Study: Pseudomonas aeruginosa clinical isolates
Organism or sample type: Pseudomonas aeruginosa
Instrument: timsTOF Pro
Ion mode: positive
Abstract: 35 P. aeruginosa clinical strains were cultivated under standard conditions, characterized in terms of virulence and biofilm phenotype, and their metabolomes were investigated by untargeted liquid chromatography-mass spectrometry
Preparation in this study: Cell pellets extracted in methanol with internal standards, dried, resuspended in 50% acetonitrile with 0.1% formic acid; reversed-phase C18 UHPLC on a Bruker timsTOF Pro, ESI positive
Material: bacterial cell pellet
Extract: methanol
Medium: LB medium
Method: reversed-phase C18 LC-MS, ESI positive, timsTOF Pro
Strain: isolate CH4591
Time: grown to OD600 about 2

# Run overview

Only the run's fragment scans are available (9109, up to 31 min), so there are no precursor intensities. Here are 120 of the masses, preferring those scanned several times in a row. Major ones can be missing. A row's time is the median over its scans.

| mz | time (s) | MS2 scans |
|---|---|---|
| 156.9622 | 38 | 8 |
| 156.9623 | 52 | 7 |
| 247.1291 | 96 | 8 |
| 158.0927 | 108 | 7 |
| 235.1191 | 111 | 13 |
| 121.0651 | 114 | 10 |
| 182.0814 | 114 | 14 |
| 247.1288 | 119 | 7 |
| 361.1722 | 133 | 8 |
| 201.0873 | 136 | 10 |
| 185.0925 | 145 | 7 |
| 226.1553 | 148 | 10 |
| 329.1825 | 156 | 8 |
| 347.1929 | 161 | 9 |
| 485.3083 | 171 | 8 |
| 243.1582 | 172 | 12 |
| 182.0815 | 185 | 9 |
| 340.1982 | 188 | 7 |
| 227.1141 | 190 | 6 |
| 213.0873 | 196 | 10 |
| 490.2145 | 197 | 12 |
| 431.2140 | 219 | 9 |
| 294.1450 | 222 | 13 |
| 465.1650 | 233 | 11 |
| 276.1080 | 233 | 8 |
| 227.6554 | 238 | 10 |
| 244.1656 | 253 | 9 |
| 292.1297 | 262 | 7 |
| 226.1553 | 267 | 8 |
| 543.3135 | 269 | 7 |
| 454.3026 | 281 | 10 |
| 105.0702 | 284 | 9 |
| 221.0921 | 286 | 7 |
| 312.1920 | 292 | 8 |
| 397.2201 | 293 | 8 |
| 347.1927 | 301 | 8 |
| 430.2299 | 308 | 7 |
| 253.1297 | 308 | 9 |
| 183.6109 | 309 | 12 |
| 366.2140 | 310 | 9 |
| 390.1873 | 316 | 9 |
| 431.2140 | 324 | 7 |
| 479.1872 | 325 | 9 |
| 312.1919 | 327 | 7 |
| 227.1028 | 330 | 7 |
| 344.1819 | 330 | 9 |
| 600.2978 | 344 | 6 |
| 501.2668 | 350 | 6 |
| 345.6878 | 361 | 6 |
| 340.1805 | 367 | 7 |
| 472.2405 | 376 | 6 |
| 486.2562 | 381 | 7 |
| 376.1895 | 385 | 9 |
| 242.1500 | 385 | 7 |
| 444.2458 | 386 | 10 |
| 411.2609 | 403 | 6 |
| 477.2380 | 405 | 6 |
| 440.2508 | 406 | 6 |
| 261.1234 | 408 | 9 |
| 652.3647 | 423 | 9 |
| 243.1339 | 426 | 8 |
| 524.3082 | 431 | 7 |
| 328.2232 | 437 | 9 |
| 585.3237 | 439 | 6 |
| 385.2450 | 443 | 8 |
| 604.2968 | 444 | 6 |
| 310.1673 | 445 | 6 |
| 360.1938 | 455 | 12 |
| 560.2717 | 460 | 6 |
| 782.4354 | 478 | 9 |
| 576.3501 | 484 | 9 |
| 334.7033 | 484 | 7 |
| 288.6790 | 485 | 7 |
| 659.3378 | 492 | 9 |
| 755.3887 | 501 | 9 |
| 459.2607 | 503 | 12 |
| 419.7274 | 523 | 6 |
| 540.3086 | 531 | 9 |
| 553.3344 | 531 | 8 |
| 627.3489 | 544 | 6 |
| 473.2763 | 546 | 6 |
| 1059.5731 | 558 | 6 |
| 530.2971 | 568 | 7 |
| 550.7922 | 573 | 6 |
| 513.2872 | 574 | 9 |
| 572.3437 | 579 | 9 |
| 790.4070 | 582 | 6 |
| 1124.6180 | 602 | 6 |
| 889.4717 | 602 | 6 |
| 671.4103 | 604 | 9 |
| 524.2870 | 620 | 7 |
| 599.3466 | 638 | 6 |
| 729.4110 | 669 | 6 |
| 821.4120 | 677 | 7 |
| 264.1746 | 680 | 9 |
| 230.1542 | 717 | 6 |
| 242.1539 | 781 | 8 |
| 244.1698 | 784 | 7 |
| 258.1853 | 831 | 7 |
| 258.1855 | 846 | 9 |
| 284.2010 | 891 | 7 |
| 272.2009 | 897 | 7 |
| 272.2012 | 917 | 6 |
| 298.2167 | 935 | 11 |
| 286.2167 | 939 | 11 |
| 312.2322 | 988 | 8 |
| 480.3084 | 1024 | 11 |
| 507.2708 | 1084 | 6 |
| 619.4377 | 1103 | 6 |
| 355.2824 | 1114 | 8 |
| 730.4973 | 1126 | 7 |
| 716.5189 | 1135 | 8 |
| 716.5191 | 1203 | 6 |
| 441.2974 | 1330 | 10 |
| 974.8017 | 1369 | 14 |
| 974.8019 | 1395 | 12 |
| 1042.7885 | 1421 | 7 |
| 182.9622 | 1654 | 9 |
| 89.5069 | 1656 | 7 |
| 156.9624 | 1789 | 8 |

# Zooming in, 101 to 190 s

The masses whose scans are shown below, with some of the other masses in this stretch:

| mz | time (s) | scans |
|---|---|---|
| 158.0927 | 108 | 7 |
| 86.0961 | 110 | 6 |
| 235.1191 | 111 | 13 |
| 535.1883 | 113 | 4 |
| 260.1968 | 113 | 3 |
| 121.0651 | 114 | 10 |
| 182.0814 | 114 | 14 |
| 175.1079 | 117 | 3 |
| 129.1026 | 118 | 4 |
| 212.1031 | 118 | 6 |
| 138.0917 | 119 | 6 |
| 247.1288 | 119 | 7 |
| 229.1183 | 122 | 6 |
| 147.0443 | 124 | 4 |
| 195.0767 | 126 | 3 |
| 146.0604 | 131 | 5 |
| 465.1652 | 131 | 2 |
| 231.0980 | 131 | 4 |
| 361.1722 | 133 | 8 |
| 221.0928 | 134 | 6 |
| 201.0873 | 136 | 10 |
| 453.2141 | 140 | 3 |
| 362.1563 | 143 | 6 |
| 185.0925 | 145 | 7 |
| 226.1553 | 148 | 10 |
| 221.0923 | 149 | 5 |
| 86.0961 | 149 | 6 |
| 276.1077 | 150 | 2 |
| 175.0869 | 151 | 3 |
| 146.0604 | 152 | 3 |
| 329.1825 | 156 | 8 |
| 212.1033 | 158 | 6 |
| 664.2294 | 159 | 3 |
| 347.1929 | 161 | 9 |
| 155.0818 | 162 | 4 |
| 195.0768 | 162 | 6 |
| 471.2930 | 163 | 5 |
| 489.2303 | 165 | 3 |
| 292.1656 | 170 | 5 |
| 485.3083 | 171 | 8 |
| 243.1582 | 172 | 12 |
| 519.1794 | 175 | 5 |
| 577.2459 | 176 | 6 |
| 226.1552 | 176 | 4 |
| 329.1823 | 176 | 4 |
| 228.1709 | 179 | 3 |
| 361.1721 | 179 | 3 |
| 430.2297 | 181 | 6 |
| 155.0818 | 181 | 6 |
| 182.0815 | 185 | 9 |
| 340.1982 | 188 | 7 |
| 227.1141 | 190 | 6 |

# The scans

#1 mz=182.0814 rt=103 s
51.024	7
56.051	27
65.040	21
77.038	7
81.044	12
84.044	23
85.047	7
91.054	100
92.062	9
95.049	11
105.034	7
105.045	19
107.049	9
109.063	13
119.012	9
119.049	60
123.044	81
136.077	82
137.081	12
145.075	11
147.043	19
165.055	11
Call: Likely Tyrosine, NC(Cc1ccc(O)cc1)C(=O)O (C9H11NO3, [M+H]+). Likely class: Carboxylic acids and derivatives.
Ranked candidates for C9H11NO3 [M+H]+:
Tyrosine, NC(Cc1ccc(O)cc1)C(=O)O, p=74%
something else, p=26%
Annotated peaks:
165.055 C9H9O3+
147.043 C9H7O2+
136.077 C8H10NO+ tyrosine immonium
123.044 C7H7O2+
119.049 C8H7O+
107.049 C7H7O+ hydroxybenzyl
105.034 C7H5O+
95.049 C6H7O+ (*c1ccc(O)cc1)
91.054 C7H7+ benzyl/tropylium
84.044 C4H6NO+
77.038 C6H5+ phenyl

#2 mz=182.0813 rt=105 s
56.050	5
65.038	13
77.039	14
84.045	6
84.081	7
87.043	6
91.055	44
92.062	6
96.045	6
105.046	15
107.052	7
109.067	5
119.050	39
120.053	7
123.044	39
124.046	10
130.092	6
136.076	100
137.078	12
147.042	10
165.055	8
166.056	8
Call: Likely Tyrosine, NC(Cc1ccc(O)cc1)C(=O)O (C9H11NO3, [M+H]+). Likely class: Carboxylic acids and derivatives.
Ranked candidates for C9H11NO3 [M+H]+:
Tyrosine, NC(Cc1ccc(O)cc1)C(=O)O, p=75%
something else, p=25%
Annotated peaks:
165.055 C9H9O3+
136.076 C8H10NO+ tyrosine immonium
123.044 C7H7O2+
119.050 C8H7O+
96.045 C5H6NO+
91.055 C7H7+ benzyl/tropylium
84.081 C5H10N+
84.045 C4H6NO+
77.039 C6H5+ phenyl
56.050 C3H6N+

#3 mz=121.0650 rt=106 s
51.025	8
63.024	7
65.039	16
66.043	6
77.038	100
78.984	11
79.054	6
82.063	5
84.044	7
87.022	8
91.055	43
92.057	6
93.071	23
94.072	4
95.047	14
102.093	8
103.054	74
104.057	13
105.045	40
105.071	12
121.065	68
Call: The ion is C8H9O+. This scan alone may not settle the call.
Annotated peaks:
121.065 C8H9O+ precursor
103.054 C8H7+
93.071 C7H9+
91.055 C7H7+
79.054 C6H7+
77.038 C6H5+
65.039 C5H5+
63.024 C5H3+

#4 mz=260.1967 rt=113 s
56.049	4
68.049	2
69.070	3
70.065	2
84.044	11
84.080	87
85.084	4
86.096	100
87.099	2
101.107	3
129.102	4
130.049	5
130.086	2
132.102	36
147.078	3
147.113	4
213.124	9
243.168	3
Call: Ion C12H26N3O3+, likely [M+H]+ of C12H25N3O3; structure open. Likely class: Carboxylic acids and derivatives.
Annotated peaks:
132.102 C6H14NO2+
130.049 C5H8NO3+
86.096 C5H12N+
84.080 C5H10N+
84.044 C4H6NO+

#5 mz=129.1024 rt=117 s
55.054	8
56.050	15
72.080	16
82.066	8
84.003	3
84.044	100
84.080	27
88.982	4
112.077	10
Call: The ion is C6H13N2O+.
Annotated peaks:
84.080 C5H10N+
84.044 C4H6NO+
82.066 C5H8N+
56.050 C3H6N+
55.054 C4H7+

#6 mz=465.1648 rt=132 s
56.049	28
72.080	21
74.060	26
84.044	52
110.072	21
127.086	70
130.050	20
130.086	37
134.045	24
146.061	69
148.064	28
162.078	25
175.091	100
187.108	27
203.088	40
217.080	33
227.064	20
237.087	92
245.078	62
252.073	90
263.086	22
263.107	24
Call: Low-mass fragments fit 162.078 C7H8N5+, 130.086 C6H12NO2+, 130.050 C5H8NO3+, 74.060 C3H8NO+, 56.049 C3H6N+.

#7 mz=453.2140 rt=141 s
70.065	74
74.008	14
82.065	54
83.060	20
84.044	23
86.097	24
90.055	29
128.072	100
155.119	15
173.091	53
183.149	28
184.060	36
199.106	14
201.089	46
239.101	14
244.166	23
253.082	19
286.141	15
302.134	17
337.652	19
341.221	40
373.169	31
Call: Low-mass fragments fit 155.119 C8H15N2O+, 128.072 C6H10NO2+, 90.055 C3H8NO2+, 86.097 C5H12N+, 84.044 C4H6NO+, 82.065 C5H8N+, 70.065 C4H8N+. Possible markers: 86.097 (leucine or isoleucine immonium), 84.044 (glutamate or glutamine fragment), 70.065 (proline immonium).

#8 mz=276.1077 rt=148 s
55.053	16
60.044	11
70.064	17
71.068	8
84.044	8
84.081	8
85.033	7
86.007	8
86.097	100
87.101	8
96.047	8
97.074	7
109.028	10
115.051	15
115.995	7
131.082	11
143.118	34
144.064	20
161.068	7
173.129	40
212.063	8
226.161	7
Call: Best ion formula, uncertain: C11H18NO7+. This scan alone may not settle the call.

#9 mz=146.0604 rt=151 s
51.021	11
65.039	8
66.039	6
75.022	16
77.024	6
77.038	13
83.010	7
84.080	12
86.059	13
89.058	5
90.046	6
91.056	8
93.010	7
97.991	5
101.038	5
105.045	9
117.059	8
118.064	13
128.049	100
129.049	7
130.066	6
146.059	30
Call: The ion is C9H8NO+.
Annotated peaks:
146.059 C9H8NO+ precursor
128.049 C9H6N+
101.038 C8H5+
77.038 C6H5+
65.039 C5H5+

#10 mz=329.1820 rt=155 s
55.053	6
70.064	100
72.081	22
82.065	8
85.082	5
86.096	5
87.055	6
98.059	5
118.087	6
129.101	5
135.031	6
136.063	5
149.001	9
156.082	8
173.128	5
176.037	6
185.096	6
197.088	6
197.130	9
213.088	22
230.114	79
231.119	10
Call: Ion C14H25N4O5+, likely [M+H]+ of C14H24N4O5; structure open.
Ranked candidates for C14H24N4O5 [M+H]+:
Val-Pro-Asn, CC(C)C(N)C(=O)N1CCCC1C(=O)NC(CC(N)=O)C(=O)O, p=59%
something else, p=41%
Annotated peaks:
230.114 C9H16N3O4+
197.088 C4H13N4O5+
173.128 C8H17N2O2+
156.082 C11H10N+
135.031 C5H3N4O+
118.087 C5H12NO2+
87.055 C3H7N2O+
86.096 C5H12N+
82.065 C5H8N+
72.081 C4H10N+
70.064 C4H8N+
55.053 C4H7+

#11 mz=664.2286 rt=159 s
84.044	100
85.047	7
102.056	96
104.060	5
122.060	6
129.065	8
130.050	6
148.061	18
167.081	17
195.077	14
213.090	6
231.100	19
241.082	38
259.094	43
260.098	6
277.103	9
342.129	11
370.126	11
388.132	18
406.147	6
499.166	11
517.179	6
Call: Ion C25H38N5O16+, likely [M+H]+ of C25H37N5O16; structure open.
Ranked candidates for C25H37N5O16 [M+H]+:
NC(CCC(=O)O)C(=O)NC(CCC(=O)O)C(=O)NC(CCC(=O)O)C(=O)NC(CCC(=O)O)C(=O)NC(CCC(=O)O)C(=O)O (in silico), p=12%
something else, p=88%
Annotated peaks:
406.147 C15H24N3O10+
388.132 C10H22N5O11+
370.126 C15H20N3O8+
342.129 C14H20N3O7+
259.094 C10H15N2O6+
241.082 C10H13N2O5+
231.100 C12H13N3O2+•
195.077 C9H11N2O3+
167.081 C6H9N5O+•
130.050 C5H8NO3+
122.060 C7H8NO+
102.056 C4H8NO2+
84.044 C4H6NO+

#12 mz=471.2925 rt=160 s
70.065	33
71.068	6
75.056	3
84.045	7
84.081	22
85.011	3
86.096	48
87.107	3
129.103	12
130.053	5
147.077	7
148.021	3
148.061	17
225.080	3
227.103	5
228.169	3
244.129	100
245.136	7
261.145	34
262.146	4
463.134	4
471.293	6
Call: Ion C21H39N6O6+, likely [M+H]+ of C21H38N6O6; structure open. Likely class: Carboxylic acids and derivatives.
Ranked candidates for C21H38N6O6 [M+H]+:
CC(C)C(NC(=O)C(N)CCCCN)C(=O)N1CCCC1C(=O)NC(CCC(N)=O)C(=O)O (in silico), p=20%
something else, p=80%
Annotated peaks:
471.293 C21H39N6O6+ precursor
261.145 C11H21N2O5+
245.136 C8H17N6O3+
244.129 C10H18N3O4+
148.061 C5H10NO4+
147.077 C5H11N2O3+
129.103 C6H13N2O+
86.096 C5H12N+
84.081 C5H10N+
84.045 C4H6NO+
70.065 C4H8N+

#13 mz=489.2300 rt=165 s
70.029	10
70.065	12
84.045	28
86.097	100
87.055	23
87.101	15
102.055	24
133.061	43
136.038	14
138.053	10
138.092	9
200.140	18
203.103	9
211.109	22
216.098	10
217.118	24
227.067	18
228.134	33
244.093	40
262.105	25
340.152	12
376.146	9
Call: Ion C19H33N6O9+, likely [M+H]+ of C19H32N6O9; structure open.
Ranked candidates for C19H32N6O9 [M+H]+:
CC(C)CC(N)C(=O)NC(CC(N)=O)C(=O)NC(CCC(=O)O)C(=O)NC(CC(N)=O)C(=O)O (in silico), p=9%
CCC(C)C(N)C(=O)NC(CC(N)=O)C(=O)NC(CCC(=O)O)C(=O)NC(CC(N)=O)C(=O)O (in silico), p=4%
something else, p=87%
Annotated peaks:
376.146 C13H22N5O8+
244.093 C9H14N3O5+
228.134 C10H18N3O3+
227.067 C9H11N2O5+
217.118 C9H17N2O4+
216.098 C8H14N3O4+
203.103 C8H15N2O4+
200.140 C9H18N3O2+
138.092 C8H12NO+
136.038 C5H4N4O+•
133.061 C4H9N2O3+
102.055 C4H8NO2+
87.055 C3H7N2O+
86.097 C5H12N+
84.045 C4H6NO+
70.065 C4H8N+
70.029 C3H4NO+

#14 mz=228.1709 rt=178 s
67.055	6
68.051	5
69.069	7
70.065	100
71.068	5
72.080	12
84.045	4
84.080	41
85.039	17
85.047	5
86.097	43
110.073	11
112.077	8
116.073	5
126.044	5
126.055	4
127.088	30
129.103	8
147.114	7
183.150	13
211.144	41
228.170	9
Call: Ion C11H22N3O2+, likely [M+H]+ of C11H21N3O2; structure open.
Ranked candidates for C11H21N3O2 [M+H]+:
CC(C)CC1NC(=O)C(CCCN)NC1=O (in silico), p=10%
3-(4-aminobutyl)-6-propan-2-ylpiperazine-2,5-dione, CC(C)C1NC(=O)C(CCCCN)NC1=O (in silico), p=4%
something else, p=86%
Annotated peaks:
228.170 C11H22N3O2+ precursor
211.144 C11H19N2O2+
183.150 C10H19N2O+
147.114 C6H15N2O2+
129.103 C6H13N2O+
126.055 C6H8NO2+
112.077 C6H10NO+
86.097 C5H12N+
85.039 C3H5N2O+
84.045 C4H6NO+
72.080 C4H10N+
70.065 C4H8N+
67.055 C5H7+

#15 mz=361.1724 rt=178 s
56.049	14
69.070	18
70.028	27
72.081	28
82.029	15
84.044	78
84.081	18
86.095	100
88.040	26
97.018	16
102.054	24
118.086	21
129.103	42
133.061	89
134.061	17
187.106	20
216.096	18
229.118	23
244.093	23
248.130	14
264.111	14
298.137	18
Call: Best ion formula, uncertain: C14H25N4O7+. This scan alone may not settle the call.
Annotated peaks:
264.111 C13H16N2O4+•
244.093 C9H14N3O5+
229.118 C10H17N2O4+
133.061 C4H9N2O3+
129.103 C6H13N2O+
118.086 C5H12NO2+
88.040 C3H6NO2+
84.081 C5H10N+
84.044 C4H6NO+
82.029 C4H4NO+
72.081 C4H10N+
70.028 C3H4NO+
69.070 C5H9+
56.049 C3H6N+

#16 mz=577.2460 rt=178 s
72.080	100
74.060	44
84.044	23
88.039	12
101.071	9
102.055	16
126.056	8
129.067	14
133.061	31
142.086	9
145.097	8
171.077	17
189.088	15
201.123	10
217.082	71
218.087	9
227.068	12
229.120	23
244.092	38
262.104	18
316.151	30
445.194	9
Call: Ion C22H37N6O12+, likely [M+H]+ of C22H36N6O12; structure open.
Ranked candidates for C22H36N6O12 [M+H]+:
CC(C)C(NC(=O)C(CC(=O)O)NC(=O)C(N)C(C)O)C(=O)NC(CCC(=O)O)C(=O)NC(CC(N)=O)C(=O)O (in silico), p=10%
something else, p=90%
Annotated peaks:
445.194 C18H29N4O9+
316.151 C13H22N3O6+
262.104 C9H16N3O6+
244.092 C9H14N3O5+
229.120 C11H13N6+
227.068 C10H7N6O+
217.082 C8H13N2O5+
201.123 C9H17N2O3+
171.077 C7H11N2O3+
145.097 C6H13N2O2+
142.086 C7H12NO2+
133.061 C4H9N2O3+
126.056 C6H8NO2+
102.055 C4H8NO2+
101.071 C4H9N2O+
88.039 C3H6NO2+
84.044 C4H6NO+
74.060 C3H8NO+
72.080 C4H10N+

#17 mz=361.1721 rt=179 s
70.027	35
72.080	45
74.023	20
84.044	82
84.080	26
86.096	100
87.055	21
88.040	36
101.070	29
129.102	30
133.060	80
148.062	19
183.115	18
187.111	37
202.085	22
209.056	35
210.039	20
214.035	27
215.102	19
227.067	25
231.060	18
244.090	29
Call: [M+H]+ of C14H24N4O7; a weak lead is Asp-Gln-Val, CC(C)C(NC(=O)C(CCC(N)=O)NC(=O)C(N)CC(=O)O)C(=O)O or something close to it. This scan alone may not settle the call.
Annotated peaks:
227.067 C9H11N2O5+
214.035 C8H8NO6+
187.111 C11H13N3+•
133.060 C4H9N2O3+
129.102 C6H13N2O+
101.070 C4H9N2O+
88.040 C3H6NO2+
87.055 C3H7N2O+
86.096 C5H12N+
84.080 C5H10N+
84.044 C4H6NO+
72.080 C4H10N+

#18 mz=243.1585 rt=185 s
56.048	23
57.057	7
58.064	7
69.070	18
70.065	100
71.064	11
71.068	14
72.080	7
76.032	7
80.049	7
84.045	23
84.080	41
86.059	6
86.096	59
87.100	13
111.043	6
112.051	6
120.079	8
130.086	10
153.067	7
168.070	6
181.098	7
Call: Low-mass fragments fit 112.051 C4H6N3O+, 86.096 C5H12N+, 84.080 C5H10N+, 80.049 C5H6N+, 70.065 C4H8N+, 69.070 C5H9+. Possible markers: 86.096 (leucine or isoleucine immonium), 84.080 (lysine or pipecolate immonium), 70.065 (proline immonium).

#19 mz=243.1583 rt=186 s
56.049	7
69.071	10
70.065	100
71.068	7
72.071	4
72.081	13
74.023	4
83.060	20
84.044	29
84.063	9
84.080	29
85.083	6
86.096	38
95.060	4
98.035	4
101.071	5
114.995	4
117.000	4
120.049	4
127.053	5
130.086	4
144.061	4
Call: Low-mass fragments fit 86.096 C5H12N+, 84.080 C5H10N+, 83.060 C4H7N2+, 72.081 C4H10N+, 70.065 C4H8N+, 56.049 C3H6N+. Possible markers: 86.096 (leucine or isoleucine immonium), 84.080 (lysine or pipecolate immonium), 70.065 (proline immonium).

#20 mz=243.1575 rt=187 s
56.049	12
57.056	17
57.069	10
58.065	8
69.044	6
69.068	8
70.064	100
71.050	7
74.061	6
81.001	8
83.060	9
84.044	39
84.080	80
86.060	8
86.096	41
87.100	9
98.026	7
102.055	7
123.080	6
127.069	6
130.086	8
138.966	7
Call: Low-mass fragments fit 86.096 C5H12N+, 69.044 C3H5N2+. Possible markers: 86.096 (leucine or isoleucine immonium).

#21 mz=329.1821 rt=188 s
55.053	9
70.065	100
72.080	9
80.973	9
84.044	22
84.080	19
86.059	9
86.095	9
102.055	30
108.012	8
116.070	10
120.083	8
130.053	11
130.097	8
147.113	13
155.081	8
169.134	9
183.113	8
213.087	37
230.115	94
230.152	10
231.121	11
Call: Best ion formula, uncertain: C14H25N4O5+.
Ranked candidates for C14H24N4O5 [M+H]+:
CC(C)C(N)C(=O)N1CCCC1C(=O)NCC(=O)NCC(=O)O, p=15%
Val-Asn-Pro, CC(C)C(N)C(=O)NC(CC(N)=O)C(=O)N1CCCC1C(=O)O, p=11%
CC(C)C(N)C(=O)NCC(=O)N1CCCC1C(=O)NCC(=O)O, p=7%
Val-Pro-Asn, CC(C)C(N)C(=O)N1CCCC1C(=O)NC(CC(N)=O)C(=O)O, p=7%
something else, p=60%
Annotated peaks:
213.087 C9H13N2O4+
183.113 C9H15N2O2+
169.134 C9H17N2O+
155.081 C7H11N2O2+
147.113 C6H15N2O2+
130.097 C5H12N3O+
130.053 C8H6N2+•
102.055 C4H8NO2+
84.080 C5H10N+
84.044 C4H6NO+
70.065 C4H8N+

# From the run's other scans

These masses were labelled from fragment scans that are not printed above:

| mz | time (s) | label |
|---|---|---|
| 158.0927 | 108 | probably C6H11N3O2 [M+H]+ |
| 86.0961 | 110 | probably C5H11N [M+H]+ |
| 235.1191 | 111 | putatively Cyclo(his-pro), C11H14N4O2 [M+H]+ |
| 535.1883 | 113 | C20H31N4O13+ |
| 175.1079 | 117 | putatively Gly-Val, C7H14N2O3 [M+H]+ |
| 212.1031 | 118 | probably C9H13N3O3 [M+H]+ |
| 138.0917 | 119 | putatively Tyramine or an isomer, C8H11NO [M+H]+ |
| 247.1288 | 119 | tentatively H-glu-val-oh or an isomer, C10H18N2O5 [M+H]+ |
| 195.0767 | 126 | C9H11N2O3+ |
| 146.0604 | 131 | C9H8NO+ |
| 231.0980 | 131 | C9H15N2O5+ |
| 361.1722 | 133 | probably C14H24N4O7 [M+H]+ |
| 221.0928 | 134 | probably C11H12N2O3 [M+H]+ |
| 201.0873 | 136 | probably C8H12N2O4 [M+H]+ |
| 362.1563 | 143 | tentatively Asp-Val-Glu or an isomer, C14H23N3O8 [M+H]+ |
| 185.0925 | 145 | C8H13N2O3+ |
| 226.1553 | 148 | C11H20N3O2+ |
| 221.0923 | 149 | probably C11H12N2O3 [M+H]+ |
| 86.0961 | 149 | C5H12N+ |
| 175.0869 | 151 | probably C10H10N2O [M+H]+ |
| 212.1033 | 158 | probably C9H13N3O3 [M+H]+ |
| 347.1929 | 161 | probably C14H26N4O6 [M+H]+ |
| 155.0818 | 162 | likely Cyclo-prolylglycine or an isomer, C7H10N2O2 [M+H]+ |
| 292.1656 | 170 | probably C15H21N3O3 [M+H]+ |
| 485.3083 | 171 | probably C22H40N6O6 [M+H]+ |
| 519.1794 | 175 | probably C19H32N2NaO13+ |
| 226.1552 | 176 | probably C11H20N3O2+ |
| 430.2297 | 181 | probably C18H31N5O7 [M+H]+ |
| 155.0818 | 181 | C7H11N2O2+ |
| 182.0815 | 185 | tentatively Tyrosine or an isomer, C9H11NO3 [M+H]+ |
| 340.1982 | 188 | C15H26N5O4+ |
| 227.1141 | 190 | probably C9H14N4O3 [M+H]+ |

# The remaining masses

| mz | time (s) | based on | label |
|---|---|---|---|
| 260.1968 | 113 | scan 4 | probably C12H25N3O3 [M+H]+ |
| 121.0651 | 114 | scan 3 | probably C8H9O+ |
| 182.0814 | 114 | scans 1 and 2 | likely Tyrosine, C9H11NO3 [M+H]+ |
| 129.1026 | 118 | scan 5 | C6H13N2O+ |
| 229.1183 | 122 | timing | probably [M+H-H2O]+ of the molecule that gives 247.1288 (tentatively H-glu-val-oh or an isomer) |
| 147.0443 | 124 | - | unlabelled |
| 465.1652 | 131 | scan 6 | unlabelled |
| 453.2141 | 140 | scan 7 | unlabelled |
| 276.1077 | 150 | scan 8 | tentatively C11H18NO7+ |
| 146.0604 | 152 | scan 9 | C9H8NO+ |
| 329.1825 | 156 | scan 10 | probably C14H24N4O5 [M+H]+ |
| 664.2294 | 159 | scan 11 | probably C25H37N5O16 [M+H]+ |
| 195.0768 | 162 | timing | probably [M+H-NH3]+ of the molecule that gives 212.1033 (C9H13N3O3) |
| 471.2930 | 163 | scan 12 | probably C21H38N6O6 [M+H]+ |
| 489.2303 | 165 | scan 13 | probably C19H32N6O9 [M+H]+ |
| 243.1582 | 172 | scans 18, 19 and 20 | unlabelled |
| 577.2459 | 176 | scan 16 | probably C22H36N6O12 [M+H]+ |
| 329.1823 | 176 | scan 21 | tentatively C14H25N4O5+ |
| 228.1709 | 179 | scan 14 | probably C11H21N3O2 [M+H]+ |
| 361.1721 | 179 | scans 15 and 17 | tentatively Asp-Gln-Val or an isomer, C14H24N4O7 [M+H]+ |

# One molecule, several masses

- At 119 s, 2 masses probably come from one molecule, tentatively H-glu-val-oh or an isomer (C10H18N2O5): 247.1288 [M+H]+ and 229.1183 [M+H-H2O]+.
- At 158 s, 2 masses probably come from one molecule, C9H13N3O3: 212.1033 [M+H]+ and 195.0768 [M+H-NH3]+.